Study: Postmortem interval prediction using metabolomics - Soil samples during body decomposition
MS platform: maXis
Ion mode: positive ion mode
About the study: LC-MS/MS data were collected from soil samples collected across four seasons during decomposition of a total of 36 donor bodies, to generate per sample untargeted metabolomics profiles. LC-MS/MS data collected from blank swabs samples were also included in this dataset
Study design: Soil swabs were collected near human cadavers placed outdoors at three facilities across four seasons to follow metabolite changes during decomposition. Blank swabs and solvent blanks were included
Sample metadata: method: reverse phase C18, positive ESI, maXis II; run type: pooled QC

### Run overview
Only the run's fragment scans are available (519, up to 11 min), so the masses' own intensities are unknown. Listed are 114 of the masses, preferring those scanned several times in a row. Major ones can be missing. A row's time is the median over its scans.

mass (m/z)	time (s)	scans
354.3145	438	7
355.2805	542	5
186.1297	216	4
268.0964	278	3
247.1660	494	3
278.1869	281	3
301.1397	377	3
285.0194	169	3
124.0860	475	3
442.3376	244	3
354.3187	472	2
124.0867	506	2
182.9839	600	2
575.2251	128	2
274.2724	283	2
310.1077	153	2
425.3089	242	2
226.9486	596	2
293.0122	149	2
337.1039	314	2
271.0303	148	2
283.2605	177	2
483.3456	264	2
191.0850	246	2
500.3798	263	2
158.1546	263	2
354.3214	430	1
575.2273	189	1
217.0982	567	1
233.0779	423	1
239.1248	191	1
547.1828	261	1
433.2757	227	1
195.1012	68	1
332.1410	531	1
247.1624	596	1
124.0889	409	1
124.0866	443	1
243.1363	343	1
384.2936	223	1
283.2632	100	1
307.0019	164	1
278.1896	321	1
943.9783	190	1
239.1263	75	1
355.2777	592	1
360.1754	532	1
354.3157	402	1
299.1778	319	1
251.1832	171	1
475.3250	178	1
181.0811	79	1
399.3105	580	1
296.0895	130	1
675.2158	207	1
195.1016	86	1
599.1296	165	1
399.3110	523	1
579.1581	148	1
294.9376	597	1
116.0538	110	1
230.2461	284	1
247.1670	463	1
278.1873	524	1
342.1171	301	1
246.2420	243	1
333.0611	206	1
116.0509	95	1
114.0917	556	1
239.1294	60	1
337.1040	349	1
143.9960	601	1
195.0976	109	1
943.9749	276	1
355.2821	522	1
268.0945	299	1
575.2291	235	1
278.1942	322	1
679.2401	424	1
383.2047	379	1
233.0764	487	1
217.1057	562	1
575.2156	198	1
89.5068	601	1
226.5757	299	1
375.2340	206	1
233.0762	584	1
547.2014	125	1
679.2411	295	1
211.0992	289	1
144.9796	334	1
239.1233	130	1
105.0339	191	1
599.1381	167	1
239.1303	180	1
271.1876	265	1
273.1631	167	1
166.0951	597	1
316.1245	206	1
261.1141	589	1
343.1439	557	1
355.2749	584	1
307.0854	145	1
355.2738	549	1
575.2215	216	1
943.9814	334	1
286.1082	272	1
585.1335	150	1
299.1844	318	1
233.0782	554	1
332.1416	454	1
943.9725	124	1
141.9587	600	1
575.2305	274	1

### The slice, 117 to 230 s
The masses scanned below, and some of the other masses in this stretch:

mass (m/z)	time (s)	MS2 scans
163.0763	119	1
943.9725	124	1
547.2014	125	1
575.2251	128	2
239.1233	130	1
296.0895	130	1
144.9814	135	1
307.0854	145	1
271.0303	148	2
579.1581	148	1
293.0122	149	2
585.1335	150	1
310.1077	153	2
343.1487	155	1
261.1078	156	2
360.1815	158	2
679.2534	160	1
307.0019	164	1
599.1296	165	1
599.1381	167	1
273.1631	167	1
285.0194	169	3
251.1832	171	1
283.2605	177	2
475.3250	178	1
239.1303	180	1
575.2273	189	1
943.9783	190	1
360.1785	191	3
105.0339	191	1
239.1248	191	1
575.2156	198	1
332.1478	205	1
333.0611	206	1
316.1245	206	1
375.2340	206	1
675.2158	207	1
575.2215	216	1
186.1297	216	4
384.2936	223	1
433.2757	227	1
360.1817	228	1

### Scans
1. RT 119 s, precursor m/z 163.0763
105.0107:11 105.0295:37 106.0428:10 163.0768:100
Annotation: Likely formula C10H10O2 ([M+H]+, ion C10H11O2+).

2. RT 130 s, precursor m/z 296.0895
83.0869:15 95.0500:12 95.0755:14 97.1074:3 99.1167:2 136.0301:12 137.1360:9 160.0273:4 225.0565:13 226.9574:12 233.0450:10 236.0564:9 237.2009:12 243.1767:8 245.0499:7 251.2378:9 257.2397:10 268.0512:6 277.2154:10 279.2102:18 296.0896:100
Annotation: Small ions: 99.1167 C7H15+, 83.0869 C6H11+. Formula: undetermined. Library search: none.

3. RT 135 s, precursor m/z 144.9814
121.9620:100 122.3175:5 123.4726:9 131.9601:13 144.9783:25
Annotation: Ion formula probably C5H2N2NaS+. A better scan would help confirm this. Some main peaks are unassigned, so the spectrum may be mixed.

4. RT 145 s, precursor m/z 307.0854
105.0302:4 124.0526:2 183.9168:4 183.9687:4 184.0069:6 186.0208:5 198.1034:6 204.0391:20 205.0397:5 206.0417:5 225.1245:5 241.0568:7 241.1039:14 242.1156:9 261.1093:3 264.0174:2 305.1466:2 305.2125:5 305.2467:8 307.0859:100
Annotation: Ion formula probably C13H15N4O3S+. A better scan would help confirm this.
Ranked candidates for C13H14N4O3S [M+H]+:
- formylsulfamethin, Cc1cc(NS(=O)(=O)c2ccc(NC=O)cc2)nc(C)n1 (7%)
- C=Nc1ccc(S(=O)(=O)Nc2nc(C)cc(C)n2)cc1O (in silico) (7%)
- Cc1cc(C)nc(NS(=O)(=O)c2ccc(NC=O)cc2)n1 (6%)
- not listed (80%)
Annotated peaks:
- 307.0859 C13H15N4O3S+ (precursor)
- 241.0568 C12H9N4S+
- 204.0391 C9H6N3O3+
- 198.1034 C12H12N3+
- 186.0208 C7H8NO3S+
- 184.0069 C7H6NO3S+
- 105.0302 C2H5N2O3+

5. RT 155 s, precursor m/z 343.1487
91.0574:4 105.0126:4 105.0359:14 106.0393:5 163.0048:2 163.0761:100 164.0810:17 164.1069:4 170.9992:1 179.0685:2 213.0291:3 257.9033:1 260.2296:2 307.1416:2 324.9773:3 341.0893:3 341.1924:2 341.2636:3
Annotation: Tentatively Di(propylene glycol) dibenzoate, CC(COCC(C)OC(=O)c1ccccc1)OC(=O)c1ccccc1 or a related isomer (C20H22O5, [M+H]+). A better scan would help confirm this.
Ranked candidates for C20H22O5 [M+H]+:
- Di(propylene glycol) dibenzoate, CC(COCC(C)OC(=O)c1ccccc1)OC(=O)c1ccccc1 (42%)
- 2-(2-benzoyloxypropoxy)propyl benzoate, CC(COC(=O)c1ccccc1)OCC(C)OC(=O)c1ccccc1 (4%)
- not listed (54%)
Annotated peaks:
- 163.0761 C10H11O2+

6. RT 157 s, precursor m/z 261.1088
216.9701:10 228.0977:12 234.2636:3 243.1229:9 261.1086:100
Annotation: The ion is C13H18NaO4+. Another ion of the same compound would help confirm this.

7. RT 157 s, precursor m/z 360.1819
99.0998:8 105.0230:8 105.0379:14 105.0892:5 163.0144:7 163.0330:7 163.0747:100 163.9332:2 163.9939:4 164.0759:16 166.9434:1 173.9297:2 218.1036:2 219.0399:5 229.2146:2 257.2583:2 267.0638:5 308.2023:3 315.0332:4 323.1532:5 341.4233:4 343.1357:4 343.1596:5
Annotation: Likely Di(propylene glycol) dibenzoate, CC(COCC(C)OC(=O)c1ccccc1)OC(=O)c1ccccc1 or a close isomer (C20H22O5, [M+NH4]+). Likely class: Benzene and substituted derivatives. A better scan would help confirm this.
Ranked candidates for C20H22O5 [M+NH4]+:
- Di(propylene glycol) dibenzoate, CC(COCC(C)OC(=O)c1ccccc1)OC(=O)c1ccccc1 (46%)
- 2-(2-benzoyloxypropoxy)propyl benzoate, CC(COC(=O)c1ccccc1)OCC(C)OC(=O)c1ccccc1 (19%)
- 2-(1-benzoyloxypropan-2-yloxy)propyl benzoate, CC(COC(=O)c1ccccc1)OC(C)COC(=O)c1ccccc1 (9%)
- 3-(3-benzoyloxypropoxy)propyl benzoate, O=C(OCCCOCCCOC(=O)c1ccccc1)c1ccccc1 (8%)
- not listed (18%)
Annotated peaks:
- 163.0747 C10H11O2+
- 105.0892 C5H13O2+

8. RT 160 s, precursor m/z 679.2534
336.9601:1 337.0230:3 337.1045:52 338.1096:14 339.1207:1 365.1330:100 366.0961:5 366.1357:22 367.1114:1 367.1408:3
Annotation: Ranked ion formulas (unconfirmed): C28H43N2O17+, score 0.10. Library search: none.

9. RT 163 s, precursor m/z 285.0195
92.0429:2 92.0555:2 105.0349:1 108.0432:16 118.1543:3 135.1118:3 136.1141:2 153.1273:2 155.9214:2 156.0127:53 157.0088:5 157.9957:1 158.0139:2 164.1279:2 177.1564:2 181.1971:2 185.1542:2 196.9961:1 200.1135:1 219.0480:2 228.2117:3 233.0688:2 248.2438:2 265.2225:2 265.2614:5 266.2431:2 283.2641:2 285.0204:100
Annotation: [M+H]+ of C10H9ClN4O2S; best candidate, uncertain: Sulfachloropyridazine, Nc1ccc(S(=O)(=O)Nc2ccc(Cl)nn2)cc1. Likely class: Benzene and substituted derivatives.
Ranked candidates for C10H9ClN4O2S [M+H]+:
- Sulfachloropyridazine, Nc1ccc(S(=O)(=O)Nc2ccc(Cl)nn2)cc1 (58%)
- Sulfaclozine, Nc1ccc(S(=O)(=O)Nc2cncc(Cl)n2)cc1 (33%)
- not listed (9%)
Annotated peaks:
- 285.0204 C10H10ClN4O2S+ (precursor)
- 156.0127 C6H6NO2S+

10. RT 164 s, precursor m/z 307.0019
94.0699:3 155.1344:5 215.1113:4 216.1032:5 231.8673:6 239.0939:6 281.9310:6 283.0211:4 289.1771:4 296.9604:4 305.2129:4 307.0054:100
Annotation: Comes out with scan 9, and the two masses fit one molecule, C10H9ClN4O2S, as [M+H]+ there and [M+Na]+ here. So this ion is probably C10H9ClN4NaO2S+.

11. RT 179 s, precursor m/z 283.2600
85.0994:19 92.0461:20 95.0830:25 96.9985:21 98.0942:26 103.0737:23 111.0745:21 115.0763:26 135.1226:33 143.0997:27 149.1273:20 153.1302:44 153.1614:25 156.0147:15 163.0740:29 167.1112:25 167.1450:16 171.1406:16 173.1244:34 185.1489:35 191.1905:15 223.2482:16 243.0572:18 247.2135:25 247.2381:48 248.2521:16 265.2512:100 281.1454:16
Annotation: Ion formula probably C18H35O2+. Some main peaks are unassigned, so the spectrum may be mixed.

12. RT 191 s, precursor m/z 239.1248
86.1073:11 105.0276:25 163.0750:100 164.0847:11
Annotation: Likely formula C13H18O4 ([M+H]+, ion C13H19O4+). Likely class: Benzene and substituted derivatives. A better scan would help confirm this.
Ranked candidates for C13H18O4 [M+H]+:
- 1-(2-hydroxypropoxy)propan-2-yl benzoate, CC(O)COCC(C)OC(=O)c1ccccc1 (29%)
- 3-(3-hydroxypropoxy)propyl benzoate, O=C(OCCCOCCCO)c1ccccc1 (10%)
- 2-(2-hydroxypropoxy)propyl benzoate, CC(O)COC(C)COC(=O)c1ccccc1 (5%)
- 1-(1-hydroxypropan-2-yloxy)propan-2-yl benzoate, CC(CO)OCC(C)OC(=O)c1ccccc1 (5%)
- 2-(1-hydroxypropan-2-yloxy)propyl benzoate, CC(CO)OC(C)COC(=O)c1ccccc1 (3%)
- not listed (48%)
Annotated peaks:
- 163.0750 C10H11O2+ loss of C3H8O2

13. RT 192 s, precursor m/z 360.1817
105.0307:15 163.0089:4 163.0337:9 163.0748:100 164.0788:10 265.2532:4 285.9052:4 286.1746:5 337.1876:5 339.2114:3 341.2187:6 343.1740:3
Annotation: Tentatively Di(propylene glycol) dibenzoate, CC(COCC(C)OC(=O)c1ccccc1)OC(=O)c1ccccc1 or a related isomer (C20H22O5, [M+NH4]+). A better scan would help confirm this.
Ranked candidates for C20H22O5 [M+NH4]+:
- Di(propylene glycol) dibenzoate, CC(COCC(C)OC(=O)c1ccccc1)OC(=O)c1ccccc1 (26%)
- 2-(2-benzoyloxypropoxy)propyl benzoate, CC(COC(=O)c1ccccc1)OCC(C)OC(=O)c1ccccc1 (9%)
- 2-(1-benzoyloxypropan-2-yloxy)propyl benzoate, CC(COC(=O)c1ccccc1)OC(C)COC(=O)c1ccccc1 (8%)
- 3-(3-benzoyloxypropoxy)propyl benzoate, O=C(OCCCOCCCOC(=O)c1ccccc1)c1ccccc1 (6%)
- not listed (51%)
Annotated peaks:
- 163.0748 C10H11O2+

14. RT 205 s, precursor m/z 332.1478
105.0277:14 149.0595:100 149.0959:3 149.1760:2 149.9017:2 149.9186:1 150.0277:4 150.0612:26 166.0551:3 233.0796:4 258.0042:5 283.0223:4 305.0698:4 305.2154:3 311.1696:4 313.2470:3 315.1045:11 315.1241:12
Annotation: Ion formula probably C18H22NO5+.
Ranked candidates for C18H18O5 [M+NH4]+:
- Diethylene glycol dibenzoate, O=C(OCCOCCOC(=O)c1ccccc1)c1ccccc1 (36%)
- not listed (64%)
Annotated peaks:
- 315.1241 C18H19O5+ loss of NH3
- 149.0595 C9H9O2+

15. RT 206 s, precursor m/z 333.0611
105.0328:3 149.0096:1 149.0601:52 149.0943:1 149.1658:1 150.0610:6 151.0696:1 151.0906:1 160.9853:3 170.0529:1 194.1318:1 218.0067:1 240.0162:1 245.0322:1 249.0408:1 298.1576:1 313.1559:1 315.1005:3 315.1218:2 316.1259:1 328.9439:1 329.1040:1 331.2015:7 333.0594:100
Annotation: [M+Na]+ of C12H14N4O4S, probably Sulfadimethoxine, COc1cc(NS(=O)(=O)c2ccc(N)cc2)nc(OC)n1. Likely class: Benzene and substituted derivatives. Another ion of the same compound would help confirm this.
Annotated peaks:
- 333.0594 C12H14N4NaO4S+ (precursor)
- 149.0601 C9H9O2+

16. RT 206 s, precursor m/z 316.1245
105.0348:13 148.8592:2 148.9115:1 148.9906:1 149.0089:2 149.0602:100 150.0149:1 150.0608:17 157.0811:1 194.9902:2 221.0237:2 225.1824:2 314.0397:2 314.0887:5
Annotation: [M+H]+ of C18H18O5; best candidate, uncertain: Diethylene glycol dibenzoate, O=C(OCCOCCOC(=O)c1ccccc1)c1ccccc1. The selected precursor is its M+1 isotope peak.

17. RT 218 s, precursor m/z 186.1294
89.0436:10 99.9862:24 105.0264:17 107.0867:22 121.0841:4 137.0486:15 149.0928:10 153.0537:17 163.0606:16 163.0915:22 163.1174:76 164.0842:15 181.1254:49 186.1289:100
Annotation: Small ions: 107.0867 C8H11+. Formula: undetermined. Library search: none.

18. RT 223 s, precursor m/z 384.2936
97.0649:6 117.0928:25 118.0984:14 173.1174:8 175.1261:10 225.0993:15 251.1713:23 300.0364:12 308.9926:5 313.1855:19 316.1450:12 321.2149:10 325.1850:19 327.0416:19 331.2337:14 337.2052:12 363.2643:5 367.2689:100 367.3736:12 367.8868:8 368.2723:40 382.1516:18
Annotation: Neutral losses: NH3 to 367.2689. Small ions: 118.0984 C4H12N3O+, 117.0928 C6H13O2+. Formula: undetermined. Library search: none.

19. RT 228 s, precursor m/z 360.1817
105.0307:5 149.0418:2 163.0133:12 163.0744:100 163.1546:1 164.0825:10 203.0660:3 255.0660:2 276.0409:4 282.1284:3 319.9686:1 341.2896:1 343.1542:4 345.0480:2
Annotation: Likely Di(propylene glycol) dibenzoate, CC(COCC(C)OC(=O)c1ccccc1)OC(=O)c1ccccc1 or a close isomer (C20H22O5, [M+NH4]+). Likely class: Benzene and substituted derivatives. A better scan would help confirm this.
Ranked candidates for C20H22O5 [M+NH4]+:
- Di(propylene glycol) dibenzoate, CC(COCC(C)OC(=O)c1ccccc1)OC(=O)c1ccccc1 (46%)
- 2-(2-benzoyloxypropoxy)propyl benzoate, CC(COC(=O)c1ccccc1)OCC(C)OC(=O)c1ccccc1 (19%)
- 2-(1-benzoyloxypropan-2-yloxy)propyl benzoate, CC(COC(=O)c1ccccc1)OC(C)COC(=O)c1ccccc1 (9%)
- 3-(3-benzoyloxypropoxy)propyl benzoate, O=C(OCCCOCCCOC(=O)c1ccccc1)c1ccccc1 (8%)
- not listed (18%)
Annotated peaks:
- 343.1542 C20H23O5+ loss of NH3
- 163.0744 C10H11O2+

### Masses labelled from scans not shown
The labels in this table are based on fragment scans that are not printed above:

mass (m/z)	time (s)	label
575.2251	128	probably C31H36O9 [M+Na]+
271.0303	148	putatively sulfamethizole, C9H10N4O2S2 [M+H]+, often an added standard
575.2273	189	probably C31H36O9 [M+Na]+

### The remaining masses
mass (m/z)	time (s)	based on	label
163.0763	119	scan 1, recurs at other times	probably C10H10O2 [M+H]+ (perhaps background, or a peak's tail)
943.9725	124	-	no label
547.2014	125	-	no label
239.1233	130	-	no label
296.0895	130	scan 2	no label
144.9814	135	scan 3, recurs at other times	tentatively C5H2N2NaS+ (the spectrum may be mixed) (perhaps background, or a peak's tail)
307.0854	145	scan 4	tentatively C13H15N4O3S+
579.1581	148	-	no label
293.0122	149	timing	probably [M+Na]+ of the molecule that gives 271.0303 (putatively sulfamethizole), often an added standard
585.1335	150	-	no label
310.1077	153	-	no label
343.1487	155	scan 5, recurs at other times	tentatively Di(propylene glycol) dibenzoate or an isomer, C20H22O5 [M+H]+, usually a lab contaminant (perhaps background, or a peak's tail)
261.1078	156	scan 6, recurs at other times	probably C13H18NaO4+ (perhaps background, or a peak's tail)
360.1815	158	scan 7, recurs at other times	likely Di(propylene glycol) dibenzoate or an isomer, C20H22O5 [M+NH4]+, usually a lab contaminant (perhaps background, or a peak's tail)
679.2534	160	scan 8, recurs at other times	no label (perhaps background, or a peak's tail)
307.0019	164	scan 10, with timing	probably [M+Na]+ of the molecule that gives 285.0194 (tentatively Sulfachloropyridazine), often an added standard
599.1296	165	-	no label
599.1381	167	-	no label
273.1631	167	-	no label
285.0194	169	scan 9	tentatively Sulfachloropyridazine, C10H9ClN4O2S [M+H]+, often an added standard
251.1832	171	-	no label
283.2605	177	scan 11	tentatively C18H35O2+ (the spectrum may be mixed)
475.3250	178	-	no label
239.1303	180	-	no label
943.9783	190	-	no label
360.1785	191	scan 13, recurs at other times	tentatively Di(propylene glycol) dibenzoate or an isomer, C20H22O5 [M+NH4]+, usually a lab contaminant (perhaps background, or a peak's tail)
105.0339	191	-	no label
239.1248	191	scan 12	probably C13H18O4 [M+H]+
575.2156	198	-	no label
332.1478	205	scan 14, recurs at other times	tentatively C18H22NO5+ (perhaps background, or a peak's tail)
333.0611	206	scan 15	likely Sulfadimethoxine, C12H14N4O4S [M+Na]+, often an added standard
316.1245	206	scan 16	perhaps an isotope peak of C18H19O5+
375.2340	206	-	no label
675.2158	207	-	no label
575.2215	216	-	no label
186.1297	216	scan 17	no label
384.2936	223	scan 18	no label
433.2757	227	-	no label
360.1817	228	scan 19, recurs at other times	likely Di(propylene glycol) dibenzoate or an isomer, C20H22O5 [M+NH4]+, usually a lab contaminant (perhaps background, or a peak's tail)

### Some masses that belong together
- At 148 s, 2 masses probably come from one molecule, putatively sulfamethizole (C9H10N4O2S2), often an added standard: 271.0303 [M+H]+ and 293.0122 [M+Na]+.
- At 169 s, 2 masses probably come from one molecule, tentatively Sulfachloropyridazine (C10H9ClN4O2S), often an added standard: 285.0194 [M+H]+ and 307.0019 [M+Na]+.